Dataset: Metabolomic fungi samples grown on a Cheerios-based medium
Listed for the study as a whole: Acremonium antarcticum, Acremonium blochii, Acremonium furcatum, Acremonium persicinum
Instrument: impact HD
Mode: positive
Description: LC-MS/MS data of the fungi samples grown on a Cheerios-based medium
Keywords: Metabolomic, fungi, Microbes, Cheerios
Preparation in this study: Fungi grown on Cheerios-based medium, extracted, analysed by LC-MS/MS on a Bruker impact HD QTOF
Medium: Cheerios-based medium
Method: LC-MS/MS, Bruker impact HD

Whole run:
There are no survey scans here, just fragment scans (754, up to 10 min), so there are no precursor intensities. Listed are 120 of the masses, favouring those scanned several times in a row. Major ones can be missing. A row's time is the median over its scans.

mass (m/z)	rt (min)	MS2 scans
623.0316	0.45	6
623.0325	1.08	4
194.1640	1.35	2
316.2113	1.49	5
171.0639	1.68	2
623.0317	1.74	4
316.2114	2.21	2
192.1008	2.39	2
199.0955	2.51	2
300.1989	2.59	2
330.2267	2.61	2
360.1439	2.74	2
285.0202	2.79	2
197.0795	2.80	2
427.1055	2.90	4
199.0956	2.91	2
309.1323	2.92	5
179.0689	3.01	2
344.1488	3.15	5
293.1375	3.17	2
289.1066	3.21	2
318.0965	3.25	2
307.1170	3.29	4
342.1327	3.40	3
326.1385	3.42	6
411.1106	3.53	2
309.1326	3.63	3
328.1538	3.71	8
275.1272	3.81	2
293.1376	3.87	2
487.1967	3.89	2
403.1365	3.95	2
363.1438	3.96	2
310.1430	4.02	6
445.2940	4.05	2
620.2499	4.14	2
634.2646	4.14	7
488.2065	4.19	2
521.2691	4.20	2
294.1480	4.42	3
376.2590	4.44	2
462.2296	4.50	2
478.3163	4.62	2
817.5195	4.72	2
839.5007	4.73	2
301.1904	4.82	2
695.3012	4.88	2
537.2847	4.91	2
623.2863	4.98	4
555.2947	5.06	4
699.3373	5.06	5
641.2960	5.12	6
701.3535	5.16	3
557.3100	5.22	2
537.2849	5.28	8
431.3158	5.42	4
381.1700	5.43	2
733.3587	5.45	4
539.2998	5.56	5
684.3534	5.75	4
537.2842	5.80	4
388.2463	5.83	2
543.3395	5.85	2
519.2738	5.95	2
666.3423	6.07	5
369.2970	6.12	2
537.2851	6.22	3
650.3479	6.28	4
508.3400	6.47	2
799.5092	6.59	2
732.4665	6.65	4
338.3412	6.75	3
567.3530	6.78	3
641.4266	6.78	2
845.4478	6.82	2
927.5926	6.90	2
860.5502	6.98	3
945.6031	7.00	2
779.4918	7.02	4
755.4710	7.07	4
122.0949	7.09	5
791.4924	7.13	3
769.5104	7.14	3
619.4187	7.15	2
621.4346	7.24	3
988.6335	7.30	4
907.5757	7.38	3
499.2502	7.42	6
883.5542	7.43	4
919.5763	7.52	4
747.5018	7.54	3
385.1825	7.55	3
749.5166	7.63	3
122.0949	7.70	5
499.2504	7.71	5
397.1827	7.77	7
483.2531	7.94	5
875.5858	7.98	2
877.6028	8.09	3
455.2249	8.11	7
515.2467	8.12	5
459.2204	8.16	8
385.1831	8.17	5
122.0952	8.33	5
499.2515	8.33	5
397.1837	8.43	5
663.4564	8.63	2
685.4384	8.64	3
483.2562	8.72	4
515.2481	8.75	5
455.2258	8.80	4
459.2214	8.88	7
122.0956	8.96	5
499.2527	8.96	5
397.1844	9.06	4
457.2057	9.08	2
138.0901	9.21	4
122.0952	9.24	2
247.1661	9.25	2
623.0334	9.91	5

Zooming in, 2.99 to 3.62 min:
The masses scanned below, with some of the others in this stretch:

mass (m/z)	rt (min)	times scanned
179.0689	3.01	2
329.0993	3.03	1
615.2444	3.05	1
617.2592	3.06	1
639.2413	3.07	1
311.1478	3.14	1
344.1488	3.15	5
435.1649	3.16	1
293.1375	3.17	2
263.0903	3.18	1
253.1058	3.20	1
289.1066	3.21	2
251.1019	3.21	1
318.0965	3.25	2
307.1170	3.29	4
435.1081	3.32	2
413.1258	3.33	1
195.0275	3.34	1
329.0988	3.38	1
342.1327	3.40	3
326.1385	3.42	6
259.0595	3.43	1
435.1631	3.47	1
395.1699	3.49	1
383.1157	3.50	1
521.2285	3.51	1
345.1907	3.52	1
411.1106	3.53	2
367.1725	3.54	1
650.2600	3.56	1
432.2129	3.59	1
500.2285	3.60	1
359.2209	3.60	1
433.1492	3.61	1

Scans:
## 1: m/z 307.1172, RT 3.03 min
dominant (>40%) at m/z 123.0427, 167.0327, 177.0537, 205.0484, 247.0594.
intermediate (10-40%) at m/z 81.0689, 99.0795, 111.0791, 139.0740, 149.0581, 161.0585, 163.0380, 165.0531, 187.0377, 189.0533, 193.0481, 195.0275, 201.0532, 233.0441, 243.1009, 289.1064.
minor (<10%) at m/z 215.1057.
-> The ion is C16H19O6+. Estimated probability 1.00.

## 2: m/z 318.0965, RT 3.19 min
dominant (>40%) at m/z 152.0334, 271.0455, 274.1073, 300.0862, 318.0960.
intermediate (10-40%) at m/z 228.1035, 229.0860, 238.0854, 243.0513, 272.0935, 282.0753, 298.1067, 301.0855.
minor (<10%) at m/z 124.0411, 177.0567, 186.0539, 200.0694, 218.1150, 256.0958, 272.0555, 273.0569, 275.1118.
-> Tentative composition C16H16NO6+.

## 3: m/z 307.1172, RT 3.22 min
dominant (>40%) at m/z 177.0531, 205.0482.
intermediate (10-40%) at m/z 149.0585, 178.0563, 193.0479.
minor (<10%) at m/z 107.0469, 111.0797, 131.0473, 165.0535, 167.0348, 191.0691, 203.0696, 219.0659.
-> Ion C16H19O6+, likely [M+H]+ of C16H18O6; structure open. Estimated probability 0.79.

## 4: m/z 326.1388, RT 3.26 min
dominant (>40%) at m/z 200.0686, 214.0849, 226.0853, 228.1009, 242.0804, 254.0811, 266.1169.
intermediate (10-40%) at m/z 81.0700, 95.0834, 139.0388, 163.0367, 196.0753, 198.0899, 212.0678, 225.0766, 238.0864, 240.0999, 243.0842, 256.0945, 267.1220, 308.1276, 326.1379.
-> Precursor loses H2O to 308.1276, C2H4O2 to 266.1169. Assigned ions: 266.1169 C17H16NO2+, 242.0804 C14H12NO3+, 226.0853 C14H12NO2+. Ion C19H20NO4+, likely [M+H]+ of C19H19NO4; structure open. Estimated probability 0.84.
Candidates for C19H19NO4 [M+H]+, with the chance of each:
  Citridone D, CC1OC2OC1(C)C1Oc3ncc(-c4ccccc4)c(O)c3C21C (40%)
  something else (60%)

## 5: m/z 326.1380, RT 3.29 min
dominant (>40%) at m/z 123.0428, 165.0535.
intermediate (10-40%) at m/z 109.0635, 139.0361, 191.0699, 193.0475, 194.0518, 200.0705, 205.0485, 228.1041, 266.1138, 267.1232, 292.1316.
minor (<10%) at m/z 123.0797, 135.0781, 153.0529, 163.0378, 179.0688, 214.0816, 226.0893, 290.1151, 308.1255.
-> Assigned ions: 290.1151 C19H16NO2+, 205.0485 C11H9O4+, 193.0475 C10H9O4+, 179.0688 C10H11O3+, 165.0535 C9H9O3+, 109.0635 C7H9O+. The ion is C19H20NO4+. Estimated probability 0.96.

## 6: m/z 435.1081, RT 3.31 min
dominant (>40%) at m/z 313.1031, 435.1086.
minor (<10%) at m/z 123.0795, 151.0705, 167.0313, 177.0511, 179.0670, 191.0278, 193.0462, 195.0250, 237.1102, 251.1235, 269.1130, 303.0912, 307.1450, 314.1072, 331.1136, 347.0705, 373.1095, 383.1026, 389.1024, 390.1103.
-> By mass alone: 123.0795 C8H11O+. Formula: undetermined. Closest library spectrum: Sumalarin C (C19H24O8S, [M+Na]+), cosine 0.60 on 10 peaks; too weak to name it.

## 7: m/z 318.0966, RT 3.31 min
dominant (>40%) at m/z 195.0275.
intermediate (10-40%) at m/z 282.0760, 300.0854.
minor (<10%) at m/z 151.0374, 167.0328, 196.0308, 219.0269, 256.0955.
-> Assigned product ions: 300.0854 C16H14NO5+, 219.0269 C11H7O5+, 195.0275 C9H7O5+, 151.0374 C8H7O3+. Ion C16H16NO6+, likely [M+H]+ of C16H15NO6; structure open. Estimated probability 0.92.

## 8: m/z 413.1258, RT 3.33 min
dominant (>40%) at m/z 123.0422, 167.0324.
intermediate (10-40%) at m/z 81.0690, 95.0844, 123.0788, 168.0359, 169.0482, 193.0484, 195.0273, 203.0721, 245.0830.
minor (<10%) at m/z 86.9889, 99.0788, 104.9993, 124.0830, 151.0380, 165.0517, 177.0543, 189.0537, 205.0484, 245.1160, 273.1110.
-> Ion C19H25O8S+, likely [M+H]+ of C19H24O8S; structure open. Estimated probability 0.96. Class: Macrolides and analogues.
Candidates for C19H24O8S [M+H]+, with the chance of each:
  Sumalarin C, CC1CCCC(SCC(O)C(=O)O)CC(=O)c2c(O)cc(O)cc2CC(=O)O1 (23%)
  something else (77%)

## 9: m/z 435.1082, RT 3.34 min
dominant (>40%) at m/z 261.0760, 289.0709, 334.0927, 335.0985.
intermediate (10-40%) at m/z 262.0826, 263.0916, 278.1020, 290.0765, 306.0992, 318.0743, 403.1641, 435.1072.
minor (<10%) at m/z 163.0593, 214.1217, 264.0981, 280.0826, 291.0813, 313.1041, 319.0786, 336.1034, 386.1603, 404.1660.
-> Appears at about the same time as scan 8, and the two masses fit one molecule, C19H24O8S, as [M+H]+ there and [M+Na]+ here. So this ion is probably C19H24NaO8S+.

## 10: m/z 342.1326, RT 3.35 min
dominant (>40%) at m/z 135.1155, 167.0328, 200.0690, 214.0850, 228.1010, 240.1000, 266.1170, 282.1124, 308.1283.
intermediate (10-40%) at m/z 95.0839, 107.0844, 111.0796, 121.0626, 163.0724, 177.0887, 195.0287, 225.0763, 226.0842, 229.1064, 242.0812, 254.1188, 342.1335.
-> Tentative composition C19H20NO5+. Estimated probability 0.59.

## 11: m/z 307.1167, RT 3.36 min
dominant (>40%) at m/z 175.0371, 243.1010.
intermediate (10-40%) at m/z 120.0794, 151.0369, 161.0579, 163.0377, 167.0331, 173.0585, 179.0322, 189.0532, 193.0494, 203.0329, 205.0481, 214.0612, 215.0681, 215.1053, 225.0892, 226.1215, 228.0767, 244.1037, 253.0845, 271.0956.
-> Precursor loses 3 H2O to 253.0845, C6H10O4 to 161.0579. By mass alone: 120.0794 C8H10N+. Formula: undetermined. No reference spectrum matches.

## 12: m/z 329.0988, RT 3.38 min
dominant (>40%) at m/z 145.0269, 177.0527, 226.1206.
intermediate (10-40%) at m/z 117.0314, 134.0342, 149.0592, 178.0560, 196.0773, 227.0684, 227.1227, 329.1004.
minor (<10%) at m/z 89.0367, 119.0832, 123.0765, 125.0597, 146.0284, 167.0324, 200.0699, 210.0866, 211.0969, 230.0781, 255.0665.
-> Fragment formulas: 227.0684 C14H11O3+, 177.0527 C10H9O3+, 167.0324 C8H7O4+, 149.0592 C9H9O2+, 145.0269 C9H5O2+, 125.0597 C7H9O2+. Ion C16H18NaO6+, likely [M+Na]+ of C16H18O6; structure open. Estimated probability 0.81.

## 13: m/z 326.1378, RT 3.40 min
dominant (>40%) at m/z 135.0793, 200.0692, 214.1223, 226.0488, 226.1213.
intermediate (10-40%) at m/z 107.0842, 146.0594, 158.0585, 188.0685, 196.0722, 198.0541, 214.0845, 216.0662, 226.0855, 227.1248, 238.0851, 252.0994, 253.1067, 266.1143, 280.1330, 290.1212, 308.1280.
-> Precursor loses C2H4O2 to 266.1143. Ion C19H20NO4+, likely [M+H]+ of C19H19NO4; structure open. Estimated probability 0.84.
Candidates for C19H19NO4 [M+H]+, with the chance of each:
  CC=C1COC(O)C2(C)c3c([nH]cc(-c4ccccc4)c3=O)OC12 (8%)
  CC(=CCO)C1Oc2ncc(-c3ccccc3)c(O)c2C1(C)C=O (7%)
  something else (85%)

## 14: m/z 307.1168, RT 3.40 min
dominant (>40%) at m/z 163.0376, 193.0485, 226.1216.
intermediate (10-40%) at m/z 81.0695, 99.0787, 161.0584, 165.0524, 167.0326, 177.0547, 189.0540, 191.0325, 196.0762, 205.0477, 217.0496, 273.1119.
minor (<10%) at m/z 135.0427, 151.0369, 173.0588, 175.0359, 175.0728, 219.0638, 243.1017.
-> Ion C16H19O6+, likely [M+H]+ of C16H18O6; structure open. Estimated probability 0.92.

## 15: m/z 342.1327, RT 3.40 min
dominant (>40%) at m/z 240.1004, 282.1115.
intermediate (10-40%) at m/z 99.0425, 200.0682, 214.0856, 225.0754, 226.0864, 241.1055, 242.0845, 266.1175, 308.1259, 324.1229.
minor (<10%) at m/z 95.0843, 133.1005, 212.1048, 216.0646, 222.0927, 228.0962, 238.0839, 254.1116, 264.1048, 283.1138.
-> Fragment formulas: 282.1115 C17H16NO3+, 240.1004 C15H14NO2+, 200.0682 C12H10NO2+. The ion is C19H20NO5+. Estimated probability 0.95.

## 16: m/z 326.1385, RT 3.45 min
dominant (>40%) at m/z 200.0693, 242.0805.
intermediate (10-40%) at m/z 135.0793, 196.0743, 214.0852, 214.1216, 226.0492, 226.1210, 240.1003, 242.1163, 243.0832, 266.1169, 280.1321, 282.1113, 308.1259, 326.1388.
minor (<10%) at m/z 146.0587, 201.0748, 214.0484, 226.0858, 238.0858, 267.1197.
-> Ion C19H20NO4+, likely [M+H]+ of C19H19NO4; structure open. Estimated probability 0.82.

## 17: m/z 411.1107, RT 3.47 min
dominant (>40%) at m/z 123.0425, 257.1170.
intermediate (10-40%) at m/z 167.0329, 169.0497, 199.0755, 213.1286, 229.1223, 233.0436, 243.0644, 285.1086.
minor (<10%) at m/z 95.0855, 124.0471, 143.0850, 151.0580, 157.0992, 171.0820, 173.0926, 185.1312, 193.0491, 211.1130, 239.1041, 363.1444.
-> Ion C19H23O8S+, likely [M+H]+ of C19H22O8S; structure open. A better scan would help confirm this. Estimated probability 0.86.
Candidates for C19H22O8S [M+H]+, with the chance of each:
  Cyclothiocurvularin A, CC1CCCC2SCC(O)(C(=O)O)C2C(=O)c2c(O)cc(O)cc2CC(=O)O1 (25%)
  something else (75%)

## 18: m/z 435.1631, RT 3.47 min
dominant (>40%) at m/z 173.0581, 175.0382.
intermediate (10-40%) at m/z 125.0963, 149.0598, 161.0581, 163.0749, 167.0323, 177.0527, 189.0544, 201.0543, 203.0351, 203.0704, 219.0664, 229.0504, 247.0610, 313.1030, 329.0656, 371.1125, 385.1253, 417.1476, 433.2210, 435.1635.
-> Tentative composition C20H28NaO9+. A better scan would help confirm this. Estimated probability 0.73.

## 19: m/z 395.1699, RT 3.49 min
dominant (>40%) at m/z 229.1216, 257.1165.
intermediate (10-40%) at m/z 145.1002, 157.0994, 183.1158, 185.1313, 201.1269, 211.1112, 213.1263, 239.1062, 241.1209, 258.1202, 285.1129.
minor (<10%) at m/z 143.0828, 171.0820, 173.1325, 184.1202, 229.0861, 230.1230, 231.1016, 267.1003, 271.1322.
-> Ion C20H27O8+, likely [M+H]+ of C20H26O8; structure open. Estimated probability 0.97. Class: Prenol lipids.
Candidates for C20H26O8 [M+H]+, with the chance of each:
  C=C1CC2OC(=O)C(C)C2C(CC(=O)O)(C(=O)OC)C1CCC(C)=CC(=O)O (13%)
  pseudolaric acid B3, COC(=O)C1=CCC23CCC(C(C)(CCC(=O)O)OC2=O)C3(OC(C)=O)CC1 (11%)
  something else (76%)

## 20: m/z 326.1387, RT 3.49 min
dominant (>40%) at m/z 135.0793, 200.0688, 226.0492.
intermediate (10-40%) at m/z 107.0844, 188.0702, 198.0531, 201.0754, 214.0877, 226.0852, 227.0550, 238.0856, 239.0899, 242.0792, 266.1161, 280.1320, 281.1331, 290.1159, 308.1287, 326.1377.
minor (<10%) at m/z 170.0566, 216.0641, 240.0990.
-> Ion C19H20NO4+, likely [M+H]+ of C19H19NO4; structure open. Estimated probability 0.82.

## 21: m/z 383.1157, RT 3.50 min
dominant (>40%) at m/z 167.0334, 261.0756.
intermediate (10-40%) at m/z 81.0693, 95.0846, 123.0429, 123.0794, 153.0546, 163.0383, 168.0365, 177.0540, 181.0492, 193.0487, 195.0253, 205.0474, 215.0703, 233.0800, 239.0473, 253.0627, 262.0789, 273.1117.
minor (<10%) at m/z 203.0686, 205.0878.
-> Assigned product ions: 195.0253 C13H7S+, 193.0487 C10H9O4+, 177.0540 C10H9O3+, 167.0334 C8H7O4+, 123.0794 C8H11O+, 95.0846 C7H11+. Tentative composition C18H23O7S+. Estimated probability 0.61.

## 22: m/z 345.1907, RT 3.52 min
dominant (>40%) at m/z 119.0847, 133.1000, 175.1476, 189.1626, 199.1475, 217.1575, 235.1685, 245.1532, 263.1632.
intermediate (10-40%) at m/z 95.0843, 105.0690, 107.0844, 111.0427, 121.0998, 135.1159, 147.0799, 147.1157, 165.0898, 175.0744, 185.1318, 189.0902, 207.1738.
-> Ion C17H29O7+, likely [M+H]+ of C17H28O7; structure open. Estimated probability 0.98.
Candidates for C17H28O7 [M+H]+, with the chance of each:
  3-hydroxytetradec-13-ene-1,3,4-tricarboxylic acid, C=CCCCCCCCCC(C(=O)O)C(O)(CCC(=O)O)C(=O)O (10%)
  O=C1CCC(C(=O)O)(C(CCCCCCCCCCO)C(=O)O)O1 (6%)
  O=C(O)CCCCCCCCCCC(=O)CC(CC(=O)O)C(=O)O (in silico) (3%)
  something else (81%)

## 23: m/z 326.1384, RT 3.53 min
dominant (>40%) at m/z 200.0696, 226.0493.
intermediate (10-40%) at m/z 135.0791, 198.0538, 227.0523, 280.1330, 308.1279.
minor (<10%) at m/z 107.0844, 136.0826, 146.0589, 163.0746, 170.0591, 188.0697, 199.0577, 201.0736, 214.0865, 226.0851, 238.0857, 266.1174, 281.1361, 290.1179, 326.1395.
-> The ion is C19H20NO4+. Estimated probability 1.00.
Candidates for C19H19NO4 [M+H]+, with the chance of each:
  CC=C1COC(O)C2(C)c3c([nH]cc(-c4ccccc4)c3=O)OC12 (15%)
  something else (85%)

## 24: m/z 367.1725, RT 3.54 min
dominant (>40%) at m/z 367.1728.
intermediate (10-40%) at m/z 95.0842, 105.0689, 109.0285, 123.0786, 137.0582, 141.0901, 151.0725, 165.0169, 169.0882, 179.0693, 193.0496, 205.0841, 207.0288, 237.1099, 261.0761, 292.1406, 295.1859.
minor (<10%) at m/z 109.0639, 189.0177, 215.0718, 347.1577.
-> Appears at about the same time as scan 22, and together they fit one molecule, C17H28O7, as [M+H]+ there and [M+Na]+ here. From this scan alone: By mass alone: 141.0901 C8H13O2+, 105.0689 C8H9+, 95.0842 C7H11+. Formula: undetermined. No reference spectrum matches.

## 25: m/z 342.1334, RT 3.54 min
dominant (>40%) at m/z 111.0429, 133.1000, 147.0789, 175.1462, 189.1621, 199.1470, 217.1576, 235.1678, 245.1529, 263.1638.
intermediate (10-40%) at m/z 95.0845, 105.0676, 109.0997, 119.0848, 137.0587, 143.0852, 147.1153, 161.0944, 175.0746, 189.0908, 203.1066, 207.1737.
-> By mass alone: 143.0852 C11H11+, 133.1000 C10H13+, 119.0848 C9H11+, 109.0997 C8H13+, 95.0845 C7H11+. Formula: undetermined. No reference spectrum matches.

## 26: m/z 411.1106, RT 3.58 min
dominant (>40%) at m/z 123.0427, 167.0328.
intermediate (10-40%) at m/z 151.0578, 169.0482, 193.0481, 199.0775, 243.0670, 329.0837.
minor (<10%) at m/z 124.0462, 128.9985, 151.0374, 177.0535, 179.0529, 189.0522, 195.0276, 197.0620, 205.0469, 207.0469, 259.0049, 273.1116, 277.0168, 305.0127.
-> Fragments: 169.0482 C8H9O4+, 167.0328 C8H7O4+. Ion C19H23O8S+, likely [M+H]+ of C19H22O8S; structure open. Estimated probability 0.93.
Candidates for C19H22O8S [M+H]+, with the chance of each:
  Cyclothiocurvularin A, CC1CCCC2SCC(O)(C(=O)O)C2C(=O)c2c(O)cc(O)cc2CC(=O)O1 (31%)
  something else (69%)

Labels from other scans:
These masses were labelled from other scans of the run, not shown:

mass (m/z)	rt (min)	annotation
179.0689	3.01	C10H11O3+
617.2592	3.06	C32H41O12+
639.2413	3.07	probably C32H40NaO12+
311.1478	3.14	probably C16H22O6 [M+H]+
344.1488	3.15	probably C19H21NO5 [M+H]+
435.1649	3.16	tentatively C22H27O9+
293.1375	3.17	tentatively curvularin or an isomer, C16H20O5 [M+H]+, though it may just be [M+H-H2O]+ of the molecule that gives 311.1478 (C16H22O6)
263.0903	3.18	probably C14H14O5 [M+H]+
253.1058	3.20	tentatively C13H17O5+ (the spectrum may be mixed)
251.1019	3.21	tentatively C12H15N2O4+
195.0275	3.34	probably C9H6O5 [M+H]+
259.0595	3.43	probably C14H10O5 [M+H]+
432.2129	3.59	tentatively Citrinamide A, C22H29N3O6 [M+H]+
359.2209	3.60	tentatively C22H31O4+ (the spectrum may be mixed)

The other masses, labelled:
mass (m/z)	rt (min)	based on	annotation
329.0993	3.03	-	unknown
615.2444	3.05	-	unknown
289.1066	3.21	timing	probably [M+H-H2O]+ of the molecule that gives 307.1170 (C16H18O6)
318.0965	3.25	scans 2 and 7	probably C16H15NO6 [M+H]+
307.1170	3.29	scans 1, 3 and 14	probably C16H18O6 [M+H]+
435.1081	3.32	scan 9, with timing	probably [M+Na]+ of the molecule that gives 413.1258 (C19H24O8S)
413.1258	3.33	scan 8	probably C19H24O8S [M+H]+
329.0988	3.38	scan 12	probably C16H18O6 [M+Na]+
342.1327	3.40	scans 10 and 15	tentatively C19H20NO5+
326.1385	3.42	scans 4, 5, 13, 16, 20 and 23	probably C19H19NO4 [M+H]+
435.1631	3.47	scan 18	tentatively C20H28NaO9+
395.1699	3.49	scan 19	probably C20H26O8 [M+H]+
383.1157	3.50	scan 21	tentatively C18H23O7S+
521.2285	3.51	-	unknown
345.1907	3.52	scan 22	probably C17H28O7 [M+H]+
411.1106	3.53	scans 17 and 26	probably C19H22O8S [M+H]+
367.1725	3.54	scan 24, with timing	probably [M+Na]+ of the molecule that gives 345.1907 (C17H28O7)
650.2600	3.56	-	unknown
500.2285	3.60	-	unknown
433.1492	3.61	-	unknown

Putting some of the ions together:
- At 3.29 min, 2 masses probably come from one molecule, C16H18O6: 307.1170 [M+H]+ and 289.1066 [M+H-H2O]+.
- At 3.33 min, 2 masses probably come from one molecule, C19H24O8S: 413.1258 [M+H]+ and 435.1081 [M+Na]+.
- At 3.52 min, 2 masses probably come from one molecule, C17H28O7: 345.1907 [M+H]+ and 367.1725 [M+Na]+.